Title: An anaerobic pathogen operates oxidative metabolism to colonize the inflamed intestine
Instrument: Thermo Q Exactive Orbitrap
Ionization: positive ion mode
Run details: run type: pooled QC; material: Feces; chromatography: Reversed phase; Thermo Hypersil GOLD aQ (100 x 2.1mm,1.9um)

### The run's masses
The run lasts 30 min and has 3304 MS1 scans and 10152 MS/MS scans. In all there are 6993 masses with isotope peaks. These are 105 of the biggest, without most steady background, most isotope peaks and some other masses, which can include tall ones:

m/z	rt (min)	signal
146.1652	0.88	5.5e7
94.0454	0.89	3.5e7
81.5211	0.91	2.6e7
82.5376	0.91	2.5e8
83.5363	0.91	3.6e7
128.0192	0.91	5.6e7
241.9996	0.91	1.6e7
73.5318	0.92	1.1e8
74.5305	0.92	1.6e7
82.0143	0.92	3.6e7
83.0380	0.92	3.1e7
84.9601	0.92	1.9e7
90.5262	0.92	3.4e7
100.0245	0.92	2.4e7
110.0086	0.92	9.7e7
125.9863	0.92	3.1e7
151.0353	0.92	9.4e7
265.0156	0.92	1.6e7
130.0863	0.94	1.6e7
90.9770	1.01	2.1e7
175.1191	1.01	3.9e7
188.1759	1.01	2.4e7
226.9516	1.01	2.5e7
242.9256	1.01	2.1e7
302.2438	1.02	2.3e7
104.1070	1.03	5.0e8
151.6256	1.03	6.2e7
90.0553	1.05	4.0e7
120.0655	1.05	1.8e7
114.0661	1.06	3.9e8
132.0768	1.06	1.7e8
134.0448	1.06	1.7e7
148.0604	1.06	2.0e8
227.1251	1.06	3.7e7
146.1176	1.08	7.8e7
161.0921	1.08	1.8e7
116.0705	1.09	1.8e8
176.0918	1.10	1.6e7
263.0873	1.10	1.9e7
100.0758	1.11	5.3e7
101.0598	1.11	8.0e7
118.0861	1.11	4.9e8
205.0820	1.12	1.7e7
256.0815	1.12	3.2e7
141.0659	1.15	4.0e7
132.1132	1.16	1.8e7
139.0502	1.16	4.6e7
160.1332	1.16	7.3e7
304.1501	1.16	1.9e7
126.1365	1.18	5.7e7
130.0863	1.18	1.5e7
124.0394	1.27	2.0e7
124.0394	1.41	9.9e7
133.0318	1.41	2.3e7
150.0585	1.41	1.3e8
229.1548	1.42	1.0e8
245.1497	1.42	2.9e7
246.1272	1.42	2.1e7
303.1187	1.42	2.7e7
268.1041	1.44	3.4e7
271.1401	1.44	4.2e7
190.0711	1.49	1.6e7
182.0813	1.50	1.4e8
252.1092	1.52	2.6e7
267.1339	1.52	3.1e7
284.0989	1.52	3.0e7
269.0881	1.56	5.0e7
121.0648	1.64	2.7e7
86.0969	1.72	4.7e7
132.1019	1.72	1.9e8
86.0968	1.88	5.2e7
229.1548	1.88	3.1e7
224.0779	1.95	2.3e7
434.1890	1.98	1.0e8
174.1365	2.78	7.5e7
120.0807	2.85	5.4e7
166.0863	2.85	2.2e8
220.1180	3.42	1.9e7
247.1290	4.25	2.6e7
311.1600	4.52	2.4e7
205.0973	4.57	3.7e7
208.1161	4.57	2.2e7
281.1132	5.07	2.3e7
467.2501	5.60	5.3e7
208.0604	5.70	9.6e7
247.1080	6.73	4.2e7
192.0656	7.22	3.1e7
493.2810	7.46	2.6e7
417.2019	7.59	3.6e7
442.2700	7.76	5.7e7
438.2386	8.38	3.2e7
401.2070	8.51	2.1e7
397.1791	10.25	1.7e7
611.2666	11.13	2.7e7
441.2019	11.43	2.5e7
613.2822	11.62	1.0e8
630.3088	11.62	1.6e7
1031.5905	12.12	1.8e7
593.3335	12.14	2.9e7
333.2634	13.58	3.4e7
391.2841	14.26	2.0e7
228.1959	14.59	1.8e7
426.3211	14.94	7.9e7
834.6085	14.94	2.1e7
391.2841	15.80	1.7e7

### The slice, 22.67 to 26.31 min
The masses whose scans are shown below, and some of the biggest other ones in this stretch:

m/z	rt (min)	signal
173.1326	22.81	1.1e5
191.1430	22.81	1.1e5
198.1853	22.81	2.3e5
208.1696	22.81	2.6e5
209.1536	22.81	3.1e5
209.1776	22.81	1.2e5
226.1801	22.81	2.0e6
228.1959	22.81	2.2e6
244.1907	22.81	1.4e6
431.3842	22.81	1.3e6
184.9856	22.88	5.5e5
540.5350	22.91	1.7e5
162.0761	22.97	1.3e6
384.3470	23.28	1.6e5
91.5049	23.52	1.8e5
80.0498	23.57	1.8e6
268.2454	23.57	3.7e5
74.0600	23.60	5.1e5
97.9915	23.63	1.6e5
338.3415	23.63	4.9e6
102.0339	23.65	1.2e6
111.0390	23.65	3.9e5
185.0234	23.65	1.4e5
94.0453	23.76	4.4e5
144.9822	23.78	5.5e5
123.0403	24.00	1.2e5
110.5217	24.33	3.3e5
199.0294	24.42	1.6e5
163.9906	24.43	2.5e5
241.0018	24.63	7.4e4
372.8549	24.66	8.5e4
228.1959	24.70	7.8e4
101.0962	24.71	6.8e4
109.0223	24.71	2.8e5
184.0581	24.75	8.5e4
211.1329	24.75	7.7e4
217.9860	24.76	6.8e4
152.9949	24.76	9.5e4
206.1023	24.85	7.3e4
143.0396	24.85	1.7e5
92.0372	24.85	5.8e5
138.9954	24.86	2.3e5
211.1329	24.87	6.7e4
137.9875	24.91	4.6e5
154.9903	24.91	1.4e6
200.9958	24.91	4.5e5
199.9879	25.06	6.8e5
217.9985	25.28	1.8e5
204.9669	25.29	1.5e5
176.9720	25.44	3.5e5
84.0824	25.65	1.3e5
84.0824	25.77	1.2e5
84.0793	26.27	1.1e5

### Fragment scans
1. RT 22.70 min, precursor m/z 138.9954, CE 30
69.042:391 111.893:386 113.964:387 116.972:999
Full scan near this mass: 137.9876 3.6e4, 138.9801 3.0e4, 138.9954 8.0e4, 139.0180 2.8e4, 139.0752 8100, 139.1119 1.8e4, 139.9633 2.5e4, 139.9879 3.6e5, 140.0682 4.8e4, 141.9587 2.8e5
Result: Likely inorganic or metal-containing ion. The spectrum may be mixed.

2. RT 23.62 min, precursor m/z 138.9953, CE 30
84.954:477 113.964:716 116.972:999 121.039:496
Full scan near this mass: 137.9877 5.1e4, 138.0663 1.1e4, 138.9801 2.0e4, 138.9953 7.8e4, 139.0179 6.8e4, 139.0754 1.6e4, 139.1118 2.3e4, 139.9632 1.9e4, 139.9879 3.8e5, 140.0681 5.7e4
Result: Likely inorganic or metal-containing ion. The spectrum may be mixed.

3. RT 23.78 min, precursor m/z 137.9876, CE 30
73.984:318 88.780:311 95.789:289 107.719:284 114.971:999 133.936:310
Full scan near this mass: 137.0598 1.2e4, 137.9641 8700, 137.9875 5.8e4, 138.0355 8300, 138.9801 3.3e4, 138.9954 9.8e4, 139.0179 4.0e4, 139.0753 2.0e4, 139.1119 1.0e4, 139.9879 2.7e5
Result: Likely inorganic or metal-containing ion. A better scan would help confirm this.

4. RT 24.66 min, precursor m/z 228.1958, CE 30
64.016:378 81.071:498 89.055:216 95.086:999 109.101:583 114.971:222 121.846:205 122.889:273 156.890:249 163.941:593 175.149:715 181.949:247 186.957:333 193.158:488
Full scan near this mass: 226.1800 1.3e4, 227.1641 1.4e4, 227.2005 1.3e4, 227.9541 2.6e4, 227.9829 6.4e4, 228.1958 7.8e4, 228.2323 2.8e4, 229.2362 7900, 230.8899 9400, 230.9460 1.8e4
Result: Composition C13H26NO2+; not identified further.
Fragment ions:
81.071: C6H9+ (C7H17NO2 lost)
95.086: C7H11+ (C6H15NO2 lost)
109.101: C8H13+ (C5H13NO2 lost)
175.149: C13H19+ (2 H2O + NH3 lost)
193.158: C13H21O+ (H2O + NH3 lost)

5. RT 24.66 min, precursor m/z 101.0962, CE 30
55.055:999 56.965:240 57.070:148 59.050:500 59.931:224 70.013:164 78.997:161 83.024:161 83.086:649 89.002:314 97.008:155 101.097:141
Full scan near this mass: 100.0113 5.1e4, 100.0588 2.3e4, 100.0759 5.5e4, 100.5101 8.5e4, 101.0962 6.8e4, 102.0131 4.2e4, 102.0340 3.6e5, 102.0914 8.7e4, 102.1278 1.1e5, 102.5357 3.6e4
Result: Ion C6H13O+, likely [M+H]+ of C6H12O; structure open. The spectrum may be mixed.
Ranked candidates for C6H12O [M+H]+:
Methyl isobutyl ketone, CC(=O)CC(C)C, p=34%
3-Hexen-1-ol, CCC=CCCO, p=3%
Ethyl isopropyl ketone, CCC(=O)C(C)C, p=3%
something else, p=60%
Fragment ions:
55.055: C4H7+ (C2H6O lost)
57.070: C4H9+ (C2H4O lost)
59.050: C3H7O+ (C3H6 lost)
83.086: C6H11+ (H2O lost)
101.097: C6H13O+ precursor

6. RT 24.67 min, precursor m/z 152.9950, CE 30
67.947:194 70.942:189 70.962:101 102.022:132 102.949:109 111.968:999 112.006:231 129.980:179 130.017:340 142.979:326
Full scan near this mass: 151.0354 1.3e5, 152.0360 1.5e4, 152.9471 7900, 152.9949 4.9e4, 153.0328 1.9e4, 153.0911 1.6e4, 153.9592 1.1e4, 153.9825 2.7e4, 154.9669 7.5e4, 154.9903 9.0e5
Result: Likely inorganic or metal-containing ion.

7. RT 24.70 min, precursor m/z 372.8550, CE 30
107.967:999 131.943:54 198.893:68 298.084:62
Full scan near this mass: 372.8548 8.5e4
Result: Likely inorganic or metal-containing ion.

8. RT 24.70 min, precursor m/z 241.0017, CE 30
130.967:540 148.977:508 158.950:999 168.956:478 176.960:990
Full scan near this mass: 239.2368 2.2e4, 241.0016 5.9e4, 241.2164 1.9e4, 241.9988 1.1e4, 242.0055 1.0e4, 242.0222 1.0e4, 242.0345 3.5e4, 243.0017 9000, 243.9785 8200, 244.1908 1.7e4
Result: Likely inorganic or metal-containing ion.

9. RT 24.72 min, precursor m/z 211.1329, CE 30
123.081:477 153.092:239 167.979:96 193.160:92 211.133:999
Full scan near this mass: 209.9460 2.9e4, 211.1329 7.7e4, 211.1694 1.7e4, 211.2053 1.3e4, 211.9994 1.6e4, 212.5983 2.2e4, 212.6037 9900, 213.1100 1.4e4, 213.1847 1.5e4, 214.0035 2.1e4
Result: Composition C12H19O3+; not identified further.
Fragment ions:
123.081: C8H11O+ (C4H8O2 lost)
153.092: C9H13O2+ (C3H6O lost)
211.133: C12H19O3+ precursor

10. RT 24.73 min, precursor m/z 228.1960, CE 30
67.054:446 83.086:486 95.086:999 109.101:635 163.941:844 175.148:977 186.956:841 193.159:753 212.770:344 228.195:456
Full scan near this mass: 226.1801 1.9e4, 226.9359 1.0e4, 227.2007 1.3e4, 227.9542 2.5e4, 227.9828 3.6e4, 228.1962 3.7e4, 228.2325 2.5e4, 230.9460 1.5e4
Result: Composition C13H26NO2+; not identified further.
Fragment ions:
67.054: C5H7+ (C8H19NO2 lost)
83.086: C6H11+ (C7H15NO2 lost)
95.086: C7H11+ (C6H15NO2 lost)
109.101: C8H13+ (C5H13NO2 lost)
175.148: C13H19+ (2 H2O + NH3 lost)
193.159: C13H21O+ (H2O + NH3 lost)
228.195: C13H26NO2+ precursor

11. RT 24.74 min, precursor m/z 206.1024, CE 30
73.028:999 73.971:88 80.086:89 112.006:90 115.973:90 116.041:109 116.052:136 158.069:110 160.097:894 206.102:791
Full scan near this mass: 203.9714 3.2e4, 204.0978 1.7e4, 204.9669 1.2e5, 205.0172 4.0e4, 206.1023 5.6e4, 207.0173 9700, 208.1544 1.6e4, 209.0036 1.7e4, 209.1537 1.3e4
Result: Mass differences fit CH2O2 to 160.097. Candidate ion formulas, none certain: C8H16NO5+, score 0.83. Top candidate: [M+H]+ of C8H15NO5. Under C8H16NO5+: fragments: 160.097 C7H14NO3+, 73.028 C3H5O2+.

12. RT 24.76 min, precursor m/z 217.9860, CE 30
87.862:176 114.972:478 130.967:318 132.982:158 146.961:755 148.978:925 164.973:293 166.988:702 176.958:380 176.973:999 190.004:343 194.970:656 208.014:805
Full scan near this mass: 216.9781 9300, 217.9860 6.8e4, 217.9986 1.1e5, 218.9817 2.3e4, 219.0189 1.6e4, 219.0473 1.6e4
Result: Likely inorganic or metal-containing ion. The spectrum may be mixed.

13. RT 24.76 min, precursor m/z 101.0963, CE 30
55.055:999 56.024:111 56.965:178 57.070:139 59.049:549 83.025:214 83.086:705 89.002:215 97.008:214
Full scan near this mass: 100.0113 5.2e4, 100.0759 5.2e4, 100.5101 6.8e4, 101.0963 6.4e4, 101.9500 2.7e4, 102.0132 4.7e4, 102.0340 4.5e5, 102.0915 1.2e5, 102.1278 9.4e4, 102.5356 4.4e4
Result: Ion C6H13O+, likely [M+H]+ of C6H12O; structure open. The spectrum may be mixed.
Fragment ions:
55.055: C4H7+ (C2H6O lost)
57.070: C4H9+ (C2H4O lost)
59.049: C3H7O+ (C3H6 lost)
83.086: C6H11+ (H2O lost)

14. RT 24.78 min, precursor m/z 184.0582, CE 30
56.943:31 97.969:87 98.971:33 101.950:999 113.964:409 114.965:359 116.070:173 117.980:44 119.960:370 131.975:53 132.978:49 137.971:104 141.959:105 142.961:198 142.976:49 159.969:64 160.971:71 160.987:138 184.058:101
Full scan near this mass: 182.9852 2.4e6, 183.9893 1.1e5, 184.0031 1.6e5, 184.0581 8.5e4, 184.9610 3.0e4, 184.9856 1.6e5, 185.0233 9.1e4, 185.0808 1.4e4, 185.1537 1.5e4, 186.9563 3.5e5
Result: Likely inorganic or metal-containing ion. The spectrum may be mixed.

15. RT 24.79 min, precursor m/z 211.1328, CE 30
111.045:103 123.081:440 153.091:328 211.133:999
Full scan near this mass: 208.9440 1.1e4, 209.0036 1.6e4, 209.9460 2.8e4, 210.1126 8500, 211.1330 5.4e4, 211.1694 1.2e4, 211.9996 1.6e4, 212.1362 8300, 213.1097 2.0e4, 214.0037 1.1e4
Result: Composition C12H19O3+; not identified further.
Fragment ions:
111.045: C6H7O2+ (C6H12O lost)
123.081: C8H11O+ (C4H8O2 lost)
153.091: C9H13O2+ (C3H6O lost)
211.133: C12H19O3+ precursor

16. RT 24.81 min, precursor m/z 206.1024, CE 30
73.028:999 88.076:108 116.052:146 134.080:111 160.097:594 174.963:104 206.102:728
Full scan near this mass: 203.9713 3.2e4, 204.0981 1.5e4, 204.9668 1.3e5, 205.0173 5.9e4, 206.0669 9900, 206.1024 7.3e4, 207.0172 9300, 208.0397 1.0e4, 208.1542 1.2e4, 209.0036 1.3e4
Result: Ion C8H16NO5+, likely [M+H]+ of C8H15NO5; structure open. Class: Carboxylic acids and derivatives.
Ranked candidates for C8H15NO5 [M+H]+:
O=COCCN(CCO)CCOC=O (in silico), p=12%
something else, p=88%
Fragment ions:
73.028: C3H5O2+ (C5H11NO3 lost)
88.076: C4H10NO+ (C4H6O4 lost)
160.097: C7H14NO3+ (CH2O2 lost)
206.102: C8H16NO5+ precursor

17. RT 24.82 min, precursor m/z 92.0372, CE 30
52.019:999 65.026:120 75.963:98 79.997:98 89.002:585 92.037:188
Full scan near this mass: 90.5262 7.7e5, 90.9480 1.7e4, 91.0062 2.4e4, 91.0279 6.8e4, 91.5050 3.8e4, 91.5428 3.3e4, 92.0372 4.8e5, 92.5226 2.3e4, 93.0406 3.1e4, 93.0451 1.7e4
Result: Mass differences fit HCN to 65.026. Fragments with one fitting formula: 52.019 C3H2N+.

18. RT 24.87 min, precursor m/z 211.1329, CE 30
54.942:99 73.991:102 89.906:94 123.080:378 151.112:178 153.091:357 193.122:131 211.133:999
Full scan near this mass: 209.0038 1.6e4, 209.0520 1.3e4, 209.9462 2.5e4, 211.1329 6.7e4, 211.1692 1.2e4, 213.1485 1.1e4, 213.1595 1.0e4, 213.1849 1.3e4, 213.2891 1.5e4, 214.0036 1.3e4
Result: Composition C12H19O3+; not identified further.
Fragment ions:
123.080: C8H11O+ (C4H8O2 lost)
151.112: C10H15O+ (C2H4O2 lost)
153.091: C9H13O2+ (C3H6O lost)
193.122: C12H17O2+ (H2O lost)
211.133: C12H19O3+ precursor

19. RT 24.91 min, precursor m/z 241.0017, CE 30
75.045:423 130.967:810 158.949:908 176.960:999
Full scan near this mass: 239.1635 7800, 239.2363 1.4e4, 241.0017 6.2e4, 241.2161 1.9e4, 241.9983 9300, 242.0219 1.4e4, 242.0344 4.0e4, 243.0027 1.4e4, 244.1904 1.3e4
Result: Likely inorganic or metal-containing ion.

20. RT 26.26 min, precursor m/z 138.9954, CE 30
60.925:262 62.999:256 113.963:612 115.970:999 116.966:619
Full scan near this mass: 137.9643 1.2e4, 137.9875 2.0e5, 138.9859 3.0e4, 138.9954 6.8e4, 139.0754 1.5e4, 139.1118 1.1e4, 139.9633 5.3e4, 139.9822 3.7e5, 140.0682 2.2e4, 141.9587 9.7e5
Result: Likely inorganic or metal-containing ion. The spectrum may be mixed.

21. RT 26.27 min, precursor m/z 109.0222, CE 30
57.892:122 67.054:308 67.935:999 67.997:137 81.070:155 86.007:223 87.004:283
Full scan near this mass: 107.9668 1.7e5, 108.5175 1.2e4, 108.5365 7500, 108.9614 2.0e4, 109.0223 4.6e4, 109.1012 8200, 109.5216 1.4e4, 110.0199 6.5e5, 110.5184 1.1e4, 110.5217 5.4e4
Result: Unknown. The spectrum may be mixed.

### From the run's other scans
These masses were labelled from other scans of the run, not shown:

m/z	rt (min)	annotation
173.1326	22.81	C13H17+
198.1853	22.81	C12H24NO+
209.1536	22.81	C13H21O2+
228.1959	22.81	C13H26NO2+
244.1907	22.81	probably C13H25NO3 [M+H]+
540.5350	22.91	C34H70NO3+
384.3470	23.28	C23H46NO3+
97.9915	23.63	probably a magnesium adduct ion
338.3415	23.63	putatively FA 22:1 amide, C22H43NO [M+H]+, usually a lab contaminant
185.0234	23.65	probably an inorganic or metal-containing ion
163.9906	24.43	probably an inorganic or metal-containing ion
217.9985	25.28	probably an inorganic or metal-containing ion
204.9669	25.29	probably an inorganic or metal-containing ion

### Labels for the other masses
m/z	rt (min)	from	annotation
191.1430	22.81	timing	probably [M+H-H2O]+ of the molecule that gives 209.1536 (C13H20O2)
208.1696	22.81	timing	probably [M+H-2H2O]+ of the molecule that gives 244.1907 (C13H25NO3)
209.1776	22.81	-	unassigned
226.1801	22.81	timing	probably [M+H-H2O]+ of the molecule that gives 244.1907 (C13H25NO3)
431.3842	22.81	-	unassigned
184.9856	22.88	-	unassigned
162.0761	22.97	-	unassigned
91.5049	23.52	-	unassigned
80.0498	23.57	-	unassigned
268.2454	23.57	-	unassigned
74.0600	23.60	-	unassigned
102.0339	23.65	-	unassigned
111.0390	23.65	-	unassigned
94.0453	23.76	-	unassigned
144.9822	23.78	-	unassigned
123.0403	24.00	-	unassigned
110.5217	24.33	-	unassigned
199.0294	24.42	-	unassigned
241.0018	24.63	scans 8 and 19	probably an inorganic or metal-containing ion
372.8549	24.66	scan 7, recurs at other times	probably an inorganic or metal-containing ion (perhaps background, or a peak's tail)
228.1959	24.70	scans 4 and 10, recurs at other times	C13H26NO2+ (perhaps background, or a peak's tail)
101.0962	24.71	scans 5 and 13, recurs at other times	probably C6H12O [M+H]+ (the spectrum may be mixed) (perhaps background, or a peak's tail)
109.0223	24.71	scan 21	unassigned
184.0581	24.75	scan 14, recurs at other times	probably an inorganic or metal-containing ion (perhaps background, or a peak's tail)
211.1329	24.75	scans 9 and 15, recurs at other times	C12H19O3+ (perhaps background, or a peak's tail)
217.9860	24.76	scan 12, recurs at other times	probably an inorganic or metal-containing ion (perhaps background, or a peak's tail)
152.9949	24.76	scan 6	probably an inorganic or metal-containing ion
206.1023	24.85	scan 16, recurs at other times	probably C8H15NO5 [M+H]+ (perhaps background, or a peak's tail)
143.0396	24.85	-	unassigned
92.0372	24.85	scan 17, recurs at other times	unassigned (perhaps background, or a peak's tail)
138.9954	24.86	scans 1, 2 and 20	probably an inorganic or metal-containing ion
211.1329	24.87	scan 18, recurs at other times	C12H19O3+ (perhaps background, or a peak's tail)
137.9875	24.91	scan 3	probably an inorganic or metal-containing ion
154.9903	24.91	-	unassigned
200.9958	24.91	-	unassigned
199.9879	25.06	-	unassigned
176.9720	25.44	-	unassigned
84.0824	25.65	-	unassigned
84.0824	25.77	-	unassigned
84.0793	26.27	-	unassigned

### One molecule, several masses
- At 22.81 min, 3 masses probably come from one molecule, C13H25NO3: 244.1907 [M+H]+, 226.1801 [M+H-H2O]+ and 208.1696 [M+H-2H2O]+.
- At 22.81 min, 2 masses probably come from one molecule, C13H20O2: 209.1536 [M+H]+ and 191.1430 [M+H-H2O]+.